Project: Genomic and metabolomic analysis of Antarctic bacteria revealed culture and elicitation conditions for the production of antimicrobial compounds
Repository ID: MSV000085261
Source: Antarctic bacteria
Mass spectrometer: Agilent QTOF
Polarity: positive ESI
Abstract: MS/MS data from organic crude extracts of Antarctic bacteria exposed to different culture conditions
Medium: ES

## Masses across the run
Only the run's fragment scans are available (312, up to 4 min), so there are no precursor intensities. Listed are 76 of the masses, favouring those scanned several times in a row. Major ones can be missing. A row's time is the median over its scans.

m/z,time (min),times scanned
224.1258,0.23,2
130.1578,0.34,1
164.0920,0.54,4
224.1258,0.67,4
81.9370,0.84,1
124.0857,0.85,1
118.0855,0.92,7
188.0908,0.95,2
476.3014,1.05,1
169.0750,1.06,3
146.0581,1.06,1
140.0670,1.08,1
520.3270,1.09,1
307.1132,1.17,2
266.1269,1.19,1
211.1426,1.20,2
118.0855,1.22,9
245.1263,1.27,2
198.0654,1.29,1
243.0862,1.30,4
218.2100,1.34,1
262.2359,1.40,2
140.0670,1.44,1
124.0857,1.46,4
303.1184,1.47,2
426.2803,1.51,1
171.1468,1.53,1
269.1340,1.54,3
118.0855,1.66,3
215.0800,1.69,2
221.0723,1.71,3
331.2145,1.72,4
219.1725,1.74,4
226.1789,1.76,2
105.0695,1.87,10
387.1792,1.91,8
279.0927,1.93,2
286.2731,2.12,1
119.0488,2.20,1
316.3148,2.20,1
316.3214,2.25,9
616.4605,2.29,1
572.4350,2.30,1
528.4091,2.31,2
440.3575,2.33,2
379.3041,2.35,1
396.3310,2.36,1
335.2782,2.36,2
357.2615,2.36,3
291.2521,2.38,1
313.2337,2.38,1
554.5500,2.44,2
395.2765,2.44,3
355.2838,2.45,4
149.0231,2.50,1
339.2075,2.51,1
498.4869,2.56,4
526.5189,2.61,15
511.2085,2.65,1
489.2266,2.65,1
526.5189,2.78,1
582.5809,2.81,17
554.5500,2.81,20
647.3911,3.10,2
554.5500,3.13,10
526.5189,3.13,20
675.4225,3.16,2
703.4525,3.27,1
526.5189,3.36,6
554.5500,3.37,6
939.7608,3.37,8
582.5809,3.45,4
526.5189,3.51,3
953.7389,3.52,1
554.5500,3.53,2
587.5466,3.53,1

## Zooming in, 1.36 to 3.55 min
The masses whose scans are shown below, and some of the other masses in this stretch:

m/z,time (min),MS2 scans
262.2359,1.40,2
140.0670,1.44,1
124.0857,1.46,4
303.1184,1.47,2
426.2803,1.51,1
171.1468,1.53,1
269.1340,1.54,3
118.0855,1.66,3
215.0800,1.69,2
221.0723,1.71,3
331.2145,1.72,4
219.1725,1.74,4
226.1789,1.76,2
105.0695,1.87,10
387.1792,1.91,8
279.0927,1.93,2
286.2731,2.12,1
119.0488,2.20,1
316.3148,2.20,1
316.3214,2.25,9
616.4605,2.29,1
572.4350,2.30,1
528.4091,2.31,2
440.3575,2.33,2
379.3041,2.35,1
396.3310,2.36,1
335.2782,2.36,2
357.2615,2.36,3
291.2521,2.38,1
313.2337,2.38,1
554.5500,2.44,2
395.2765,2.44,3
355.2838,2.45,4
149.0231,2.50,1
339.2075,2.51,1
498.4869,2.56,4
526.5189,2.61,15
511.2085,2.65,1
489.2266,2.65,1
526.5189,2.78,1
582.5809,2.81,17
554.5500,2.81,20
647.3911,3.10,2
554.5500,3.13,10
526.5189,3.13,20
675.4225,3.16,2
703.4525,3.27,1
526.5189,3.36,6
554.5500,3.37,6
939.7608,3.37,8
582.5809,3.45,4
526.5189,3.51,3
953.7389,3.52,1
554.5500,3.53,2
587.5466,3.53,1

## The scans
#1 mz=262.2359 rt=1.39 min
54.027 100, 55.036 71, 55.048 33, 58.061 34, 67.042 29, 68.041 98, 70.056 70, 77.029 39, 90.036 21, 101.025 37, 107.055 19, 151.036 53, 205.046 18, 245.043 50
Tentative composition C14H32NO3+. This scan alone may not settle the call. Some main peaks are unassigned, so the spectrum may be mixed.

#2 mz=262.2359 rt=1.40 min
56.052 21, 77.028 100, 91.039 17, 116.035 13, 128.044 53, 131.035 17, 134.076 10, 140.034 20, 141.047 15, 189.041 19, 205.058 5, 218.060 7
Tentative composition C14H32NO3+. This scan alone may not settle the call. Some main peaks are unassigned, so the spectrum may be mixed.

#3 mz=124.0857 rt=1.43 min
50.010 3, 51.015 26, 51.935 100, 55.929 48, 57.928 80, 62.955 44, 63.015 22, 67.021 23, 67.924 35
Reads as inorganic or metal-containing ion. This scan alone may not settle the call.

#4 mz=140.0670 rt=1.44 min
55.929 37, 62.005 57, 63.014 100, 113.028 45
The ion is C5H11NNaO2+. This ion alone may not settle the call. Some main peaks are unassigned, so the spectrum may be mixed.

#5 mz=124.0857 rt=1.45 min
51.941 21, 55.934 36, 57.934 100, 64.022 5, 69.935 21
Reads as inorganic or metal-containing ion. This scan alone may not settle the call.

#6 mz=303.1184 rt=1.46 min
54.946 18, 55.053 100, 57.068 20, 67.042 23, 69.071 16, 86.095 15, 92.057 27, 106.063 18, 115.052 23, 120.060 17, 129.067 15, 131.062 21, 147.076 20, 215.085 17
By mass alone: 86.095 C5H12N+, 69.071 C5H9+, 57.068 C4H9+, 55.053 C4H7+. Commonly read as 86.095 (leucine or isoleucine immonium), though other structures fit. Candidate ion formulas, none certain: C12H19N2O7+ 0.17.

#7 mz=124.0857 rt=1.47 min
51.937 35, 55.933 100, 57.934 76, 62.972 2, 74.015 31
Reads as inorganic or metal-containing ion.

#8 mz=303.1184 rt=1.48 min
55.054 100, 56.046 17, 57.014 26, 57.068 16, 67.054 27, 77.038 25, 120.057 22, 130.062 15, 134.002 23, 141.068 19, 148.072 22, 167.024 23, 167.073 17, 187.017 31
Neutral losses: C6H10O5 to 141.068. By mass alone: 77.038 C6H5+, 55.054 C4H7+.

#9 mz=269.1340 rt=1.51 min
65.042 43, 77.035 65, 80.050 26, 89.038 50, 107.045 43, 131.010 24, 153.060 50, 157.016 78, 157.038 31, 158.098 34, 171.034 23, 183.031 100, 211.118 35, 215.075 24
By mass alone: 89.038 C7H5+, 80.050 C5H6N+.

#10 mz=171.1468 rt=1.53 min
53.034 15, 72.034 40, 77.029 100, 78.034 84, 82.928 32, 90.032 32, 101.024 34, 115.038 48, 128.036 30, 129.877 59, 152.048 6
Tentative composition C9H19N2O+. This scan alone may not settle the call. Some main peaks are unassigned, so the spectrum may be mixed.

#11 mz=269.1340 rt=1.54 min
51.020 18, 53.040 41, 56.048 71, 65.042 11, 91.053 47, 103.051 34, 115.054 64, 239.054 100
By mass alone: 115.054 C9H7+, 56.048 C3H6N+.

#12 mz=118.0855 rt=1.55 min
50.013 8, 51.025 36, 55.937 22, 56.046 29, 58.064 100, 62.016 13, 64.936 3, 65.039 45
The ion is C5H12NO2+. This scan alone may not settle the call.
Peaks: 58.064 C3H8N+ (loss of C2H4O2); 65.039 C5H5+ (loss of 2 H2O + NH3)

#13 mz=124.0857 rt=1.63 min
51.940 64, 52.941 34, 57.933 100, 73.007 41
Reads as inorganic or metal-containing ion. This scan alone may not settle the call.

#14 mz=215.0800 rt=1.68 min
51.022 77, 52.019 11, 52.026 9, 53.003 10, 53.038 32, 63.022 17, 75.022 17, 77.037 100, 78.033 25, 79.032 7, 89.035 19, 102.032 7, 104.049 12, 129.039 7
Tentative composition C12H11N2O2+.
Peaks: 51.022 C4H3+; 52.019 C3H2N+; 53.003 C3HO+; 53.038 C4H5+; 63.022 C5H3+; 77.037 C6H5+; 78.033 C5H4N+; 89.035 C2H5N2O2+; 102.032 C7H4N+; 104.049 C7H6N+

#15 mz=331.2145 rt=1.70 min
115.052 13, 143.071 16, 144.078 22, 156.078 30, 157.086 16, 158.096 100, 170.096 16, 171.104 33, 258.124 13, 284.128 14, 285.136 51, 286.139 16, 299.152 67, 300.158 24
Tentative composition C23H27N2+. This scan alone may not settle the call. Some main peaks are unassigned, so the spectrum may be mixed.

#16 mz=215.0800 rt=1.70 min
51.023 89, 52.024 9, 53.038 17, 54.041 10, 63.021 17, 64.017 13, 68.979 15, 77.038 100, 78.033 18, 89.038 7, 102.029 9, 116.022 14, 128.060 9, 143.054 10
Tentative composition C12H11N2O2+.
Peaks: 51.023 C4H3+; 53.038 C4H5+; 64.017 C4H2N+; 77.038 C6H5+; 78.033 C5H4N+; 89.038 C7H5+

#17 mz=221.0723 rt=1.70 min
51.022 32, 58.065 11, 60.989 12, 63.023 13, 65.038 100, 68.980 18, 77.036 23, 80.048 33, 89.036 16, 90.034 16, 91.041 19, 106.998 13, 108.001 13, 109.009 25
Tentative composition C11H13N2OS+.
Peaks: 51.022 C4H3+; 58.065 C3H8N+; 63.023 C5H3+; 65.038 C5H5+; 68.980 C3HS+; 80.048 C5H6N+; 90.034 C6H4N+; 109.009 C6H5S+

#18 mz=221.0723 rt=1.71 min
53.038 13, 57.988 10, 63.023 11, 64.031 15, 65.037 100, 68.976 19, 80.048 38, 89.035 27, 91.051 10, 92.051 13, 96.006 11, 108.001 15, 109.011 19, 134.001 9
Tentative composition C11H13N2OS+.
Peaks: 53.038 C4H5+; 63.023 C5H3+; 65.037 C5H5+; 92.051 C6H6N+; 109.011 C6H5S+

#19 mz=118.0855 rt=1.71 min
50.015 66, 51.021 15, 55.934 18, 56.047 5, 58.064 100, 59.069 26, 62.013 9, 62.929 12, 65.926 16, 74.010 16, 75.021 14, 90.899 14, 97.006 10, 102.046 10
The ion is C5H12NO2+. This scan alone may not settle the call.
Peaks: 58.064 C3H8N+ (loss of C2H4O2)

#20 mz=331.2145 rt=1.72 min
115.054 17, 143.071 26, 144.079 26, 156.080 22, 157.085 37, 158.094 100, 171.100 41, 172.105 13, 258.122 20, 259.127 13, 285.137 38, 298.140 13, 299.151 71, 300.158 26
Tentative composition C23H27N2+. This scan alone may not settle the call. Some main peaks are unassigned, so the spectrum may be mixed.

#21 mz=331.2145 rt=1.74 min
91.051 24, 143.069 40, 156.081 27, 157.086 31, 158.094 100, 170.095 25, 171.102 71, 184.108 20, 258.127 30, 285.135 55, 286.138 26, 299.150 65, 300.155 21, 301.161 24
Tentative composition C23H27N2+. This scan alone may not settle the call. Some main peaks are unassigned, so the spectrum may be mixed.

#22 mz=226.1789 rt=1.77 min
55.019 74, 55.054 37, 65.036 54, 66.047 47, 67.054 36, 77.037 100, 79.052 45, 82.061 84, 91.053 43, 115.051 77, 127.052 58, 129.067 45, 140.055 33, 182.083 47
Tentative composition C13H24NO2+. Some main peaks are unassigned, so the spectrum may be mixed.

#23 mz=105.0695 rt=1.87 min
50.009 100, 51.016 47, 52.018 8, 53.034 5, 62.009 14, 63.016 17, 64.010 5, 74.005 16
The ion is C8H9+. Some main peaks are unassigned, so the spectrum may be mixed.

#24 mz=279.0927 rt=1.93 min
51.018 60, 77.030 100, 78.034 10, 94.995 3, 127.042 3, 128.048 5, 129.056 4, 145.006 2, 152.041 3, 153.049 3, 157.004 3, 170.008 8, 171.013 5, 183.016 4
Tentative composition C18H16OP+. This scan alone may not settle the call. Some main peaks are unassigned, so the spectrum may be mixed.

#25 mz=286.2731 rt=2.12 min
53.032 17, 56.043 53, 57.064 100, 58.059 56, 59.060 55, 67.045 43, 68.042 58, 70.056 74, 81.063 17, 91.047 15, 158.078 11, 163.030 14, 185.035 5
Tentative composition C17H36NO2+. Some main peaks are unassigned, so the spectrum may be mixed.

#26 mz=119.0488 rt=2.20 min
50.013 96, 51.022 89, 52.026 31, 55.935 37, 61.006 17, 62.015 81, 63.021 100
Likely formula C8H6O ([M+H]+, ion C8H7O+).
Peaks: 51.022 C4H3+ (loss of C4H4O)

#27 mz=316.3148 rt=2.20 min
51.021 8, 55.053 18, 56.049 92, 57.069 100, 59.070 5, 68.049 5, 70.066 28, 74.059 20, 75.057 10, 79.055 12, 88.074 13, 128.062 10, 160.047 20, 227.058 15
By mass alone: 88.074 C4H10NO+, 79.055 C6H7+, 74.059 C3H8NO+, 70.066 C4H8N+, 57.069 C4H9+, 56.049 C3H6N+, 55.053 C4H7+. Commonly read as 70.066 (proline immonium), though other structures fit.

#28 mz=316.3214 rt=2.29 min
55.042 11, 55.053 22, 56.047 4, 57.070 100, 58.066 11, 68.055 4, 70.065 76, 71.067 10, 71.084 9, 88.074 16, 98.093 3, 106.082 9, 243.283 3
[M+H]+ of C19H41NO2; a weak lead is 2-[2-hydroxyethyl(pentadecyl)amino]ethanol, CCCCCCCCCCCCCCCN(CCO)CCO or something close to it. Class: Organonitrogen compounds.
Peaks: 55.053 C4H7+; 57.070 C4H9+; 58.066 C3H8N+; 70.065 C4H8N+; 71.084 C5H11+; 88.074 C4H10NO+

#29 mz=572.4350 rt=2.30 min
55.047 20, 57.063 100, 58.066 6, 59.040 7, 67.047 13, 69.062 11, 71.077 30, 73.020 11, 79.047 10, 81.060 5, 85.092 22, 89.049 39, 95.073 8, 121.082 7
Tentative composition C28H62NO10+. This scan alone may not settle the call. Some main peaks are unassigned, so the spectrum may be mixed.

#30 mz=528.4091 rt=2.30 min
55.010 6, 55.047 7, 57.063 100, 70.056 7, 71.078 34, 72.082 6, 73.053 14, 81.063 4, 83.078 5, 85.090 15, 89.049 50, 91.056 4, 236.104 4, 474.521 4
Tentative composition C26H58NO9+. This scan alone may not settle the call. Some main peaks are unassigned, so the spectrum may be mixed.

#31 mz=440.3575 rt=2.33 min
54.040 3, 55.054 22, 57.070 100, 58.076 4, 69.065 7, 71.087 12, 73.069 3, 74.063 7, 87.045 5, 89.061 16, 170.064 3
Likely formula C22H46O7 ([M+NH4]+, ion C22H50NO7+). Class: Organooxygen compounds.
Structure candidates for C22H46O7 [M+NH4]+, most likely first: CCCCCCCCCCOCCOCCOCCOCCOCCOCCO, p=0.50; other, p=0.50
Peaks: 55.054 C4H7+; 57.070 C4H9+; 71.087 C5H11+; 87.045 C4H7O2+

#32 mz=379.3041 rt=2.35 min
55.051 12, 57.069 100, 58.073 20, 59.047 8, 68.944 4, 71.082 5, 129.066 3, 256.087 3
Tentative composition C20H43O6+. This ion alone may not settle the call.
Peaks: 57.069 C4H9+

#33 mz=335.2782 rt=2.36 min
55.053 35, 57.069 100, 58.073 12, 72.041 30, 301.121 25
Likely formula C18H38O5 ([M+H]+, ion C18H39O5+). Class: Organooxygen compounds. This scan alone may not settle the call.
Structure candidates for C18H38O5 [M+H]+, most likely first: 2-[2-[2-(2-decoxyethoxy)ethoxy]ethoxy]ethanol, CCCCCCCCCCOCCOCCOCCOCCO, p=0.42; 2-[2-[2-[2-(3-methylnonoxy)ethoxy]ethoxy]ethoxy]ethanol, CCCCCCC(C)CCOCCOCCOCCOCCO, p=0.05; other, p=0.53
Peaks: 55.053 C4H7+; 57.069 C4H9+

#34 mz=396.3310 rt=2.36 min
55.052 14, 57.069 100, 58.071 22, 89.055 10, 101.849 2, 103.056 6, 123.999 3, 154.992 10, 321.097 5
Likely formula C20H42O6 ([M+NH4]+, ion C20H46NO6+). This scan alone may not settle the call.
Structure candidates for C20H42O6 [M+NH4]+, most likely first: 2-[2-[2-[2-(2-decoxyethoxy)ethoxy]ethoxy]ethoxy]ethanol, CCCCCCCCCCOCCOCCOCCOCCOCCO, p=0.27; 2-[2-[12-[2-(2-hydroxyethoxy)ethoxy]dodecoxy]ethoxy]ethanol, OCCOCCOCCCCCCCCCCCCOCCOCCO, p=0.06; other, p=0.67
Peaks: 55.052 C4H7+; 57.069 C4H9+

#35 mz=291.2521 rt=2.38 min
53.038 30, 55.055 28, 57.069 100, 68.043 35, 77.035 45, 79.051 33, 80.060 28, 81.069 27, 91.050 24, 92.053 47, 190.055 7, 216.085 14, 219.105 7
Tentative composition C16H35O4+. This scan alone may not settle the call.
Peaks: 53.038 C4H5+; 55.055 C4H7+; 57.069 C4H9+; 81.069 C6H9+

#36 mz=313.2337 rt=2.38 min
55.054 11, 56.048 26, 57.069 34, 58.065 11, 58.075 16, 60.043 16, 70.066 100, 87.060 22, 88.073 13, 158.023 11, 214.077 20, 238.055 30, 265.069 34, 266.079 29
By mass alone: 70.066 C4H8N+, 60.043 C2H6NO+, 58.065 C3H8N+, 57.069 C4H9+, 56.048 C3H6N+, 55.054 C4H7+. Commonly read as 70.066 (proline immonium), though other structures fit.

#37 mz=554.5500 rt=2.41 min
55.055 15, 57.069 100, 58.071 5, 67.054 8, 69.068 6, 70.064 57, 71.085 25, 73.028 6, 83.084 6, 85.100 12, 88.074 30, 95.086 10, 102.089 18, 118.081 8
Tentative composition C35H72NO3+.
Peaks: 55.055 C4H7+; 57.069 C4H9+; 67.054 C5H7+; 71.085 C5H11+; 73.028 C3H5O2+; 83.084 C6H11+; 85.100 C6H13+; 95.086 C7H11+

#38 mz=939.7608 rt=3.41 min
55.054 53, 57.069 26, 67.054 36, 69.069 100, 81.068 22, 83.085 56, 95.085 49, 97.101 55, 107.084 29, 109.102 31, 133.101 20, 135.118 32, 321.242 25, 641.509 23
Likely formula C57H104O8 ([M+Na]+, ion C57H104NaO8+). This scan alone may not settle the call.
Peaks: 55.054 C4H7+; 57.069 C4H9+; 67.054 C5H7+; 69.069 C5H9+; 83.085 C6H11+; 95.085 C7H11+; 97.101 C7H13+; 109.102 C8H13+; 133.101 C10H13+; 321.242 C20H33O3+

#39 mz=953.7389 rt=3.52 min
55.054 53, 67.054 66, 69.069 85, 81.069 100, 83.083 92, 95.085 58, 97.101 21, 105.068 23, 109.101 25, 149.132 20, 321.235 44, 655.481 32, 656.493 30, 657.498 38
By mass alone: 97.101 C7H13+, 69.069 C5H9+, 55.054 C4H7+.

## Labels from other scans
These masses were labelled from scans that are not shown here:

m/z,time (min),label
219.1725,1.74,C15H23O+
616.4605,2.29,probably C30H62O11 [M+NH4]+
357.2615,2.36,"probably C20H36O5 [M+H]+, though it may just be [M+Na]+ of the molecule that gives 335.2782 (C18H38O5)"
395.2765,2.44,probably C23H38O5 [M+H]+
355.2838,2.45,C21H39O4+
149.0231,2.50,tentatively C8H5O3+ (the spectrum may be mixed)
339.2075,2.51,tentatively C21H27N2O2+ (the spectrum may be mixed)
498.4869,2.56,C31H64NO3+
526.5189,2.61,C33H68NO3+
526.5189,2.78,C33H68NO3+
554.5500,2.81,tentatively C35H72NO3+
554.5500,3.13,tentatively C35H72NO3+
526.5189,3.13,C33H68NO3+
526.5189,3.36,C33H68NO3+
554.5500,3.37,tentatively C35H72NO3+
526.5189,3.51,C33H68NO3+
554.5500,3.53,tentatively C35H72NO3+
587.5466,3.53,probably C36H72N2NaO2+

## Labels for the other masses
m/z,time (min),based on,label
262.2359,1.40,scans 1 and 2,tentatively C14H32NO3+ (the spectrum may be mixed)
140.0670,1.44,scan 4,probably C5H11NNaO2+ (the spectrum may be mixed)
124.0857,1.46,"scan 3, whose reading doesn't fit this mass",unlabelled
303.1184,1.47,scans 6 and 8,unlabelled
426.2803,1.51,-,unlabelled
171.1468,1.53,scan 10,tentatively C9H19N2O+ (the spectrum may be mixed)
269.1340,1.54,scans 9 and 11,unlabelled
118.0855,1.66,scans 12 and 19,probably C5H12NO2+
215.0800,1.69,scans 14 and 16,tentatively C12H11N2O2+
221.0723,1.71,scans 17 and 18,tentatively C11H13N2OS+
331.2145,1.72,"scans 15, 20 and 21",tentatively C23H27N2+ (the spectrum may be mixed)
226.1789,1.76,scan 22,tentatively C13H24NO2+ (the spectrum may be mixed)
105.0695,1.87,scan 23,probably C8H9+ (the spectrum may be mixed)
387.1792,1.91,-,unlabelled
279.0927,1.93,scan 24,tentatively C18H16OP+ (the spectrum may be mixed)
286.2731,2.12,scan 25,tentatively C17H36NO2+ (the spectrum may be mixed)
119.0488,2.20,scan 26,probably C8H6O [M+H]+
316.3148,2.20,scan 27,unlabelled
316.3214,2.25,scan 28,"tentatively 2-[2-hydroxyethyl(pentadecyl)amino]ethanol or an isomer, C19H41NO2 [M+H]+, usually a lab contaminant"
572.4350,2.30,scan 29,tentatively C28H62NO10+ (the spectrum may be mixed)
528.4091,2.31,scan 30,tentatively C26H58NO9+ (the spectrum may be mixed)
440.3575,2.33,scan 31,probably C22H46O7 [M+NH4]+
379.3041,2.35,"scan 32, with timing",probably [M+H]+ of the molecule that gives 396.3310 (C20H42O6)
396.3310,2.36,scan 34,probably C20H42O6 [M+NH4]+
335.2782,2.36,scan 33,probably C18H38O5 [M+H]+
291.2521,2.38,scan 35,tentatively C16H35O4+
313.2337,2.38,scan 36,unlabelled
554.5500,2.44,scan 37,tentatively C35H72NO3+
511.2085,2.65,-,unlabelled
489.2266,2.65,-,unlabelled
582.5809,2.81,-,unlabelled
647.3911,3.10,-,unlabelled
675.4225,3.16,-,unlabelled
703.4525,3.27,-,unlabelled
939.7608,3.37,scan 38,probably C57H104O8 [M+Na]+
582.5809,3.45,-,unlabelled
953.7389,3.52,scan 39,unlabelled

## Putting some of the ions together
- At 2.36 min, 2 masses probably come from one molecule, C20H42O6: 396.3310 [M+NH4]+ and 379.3041 [M+H]+.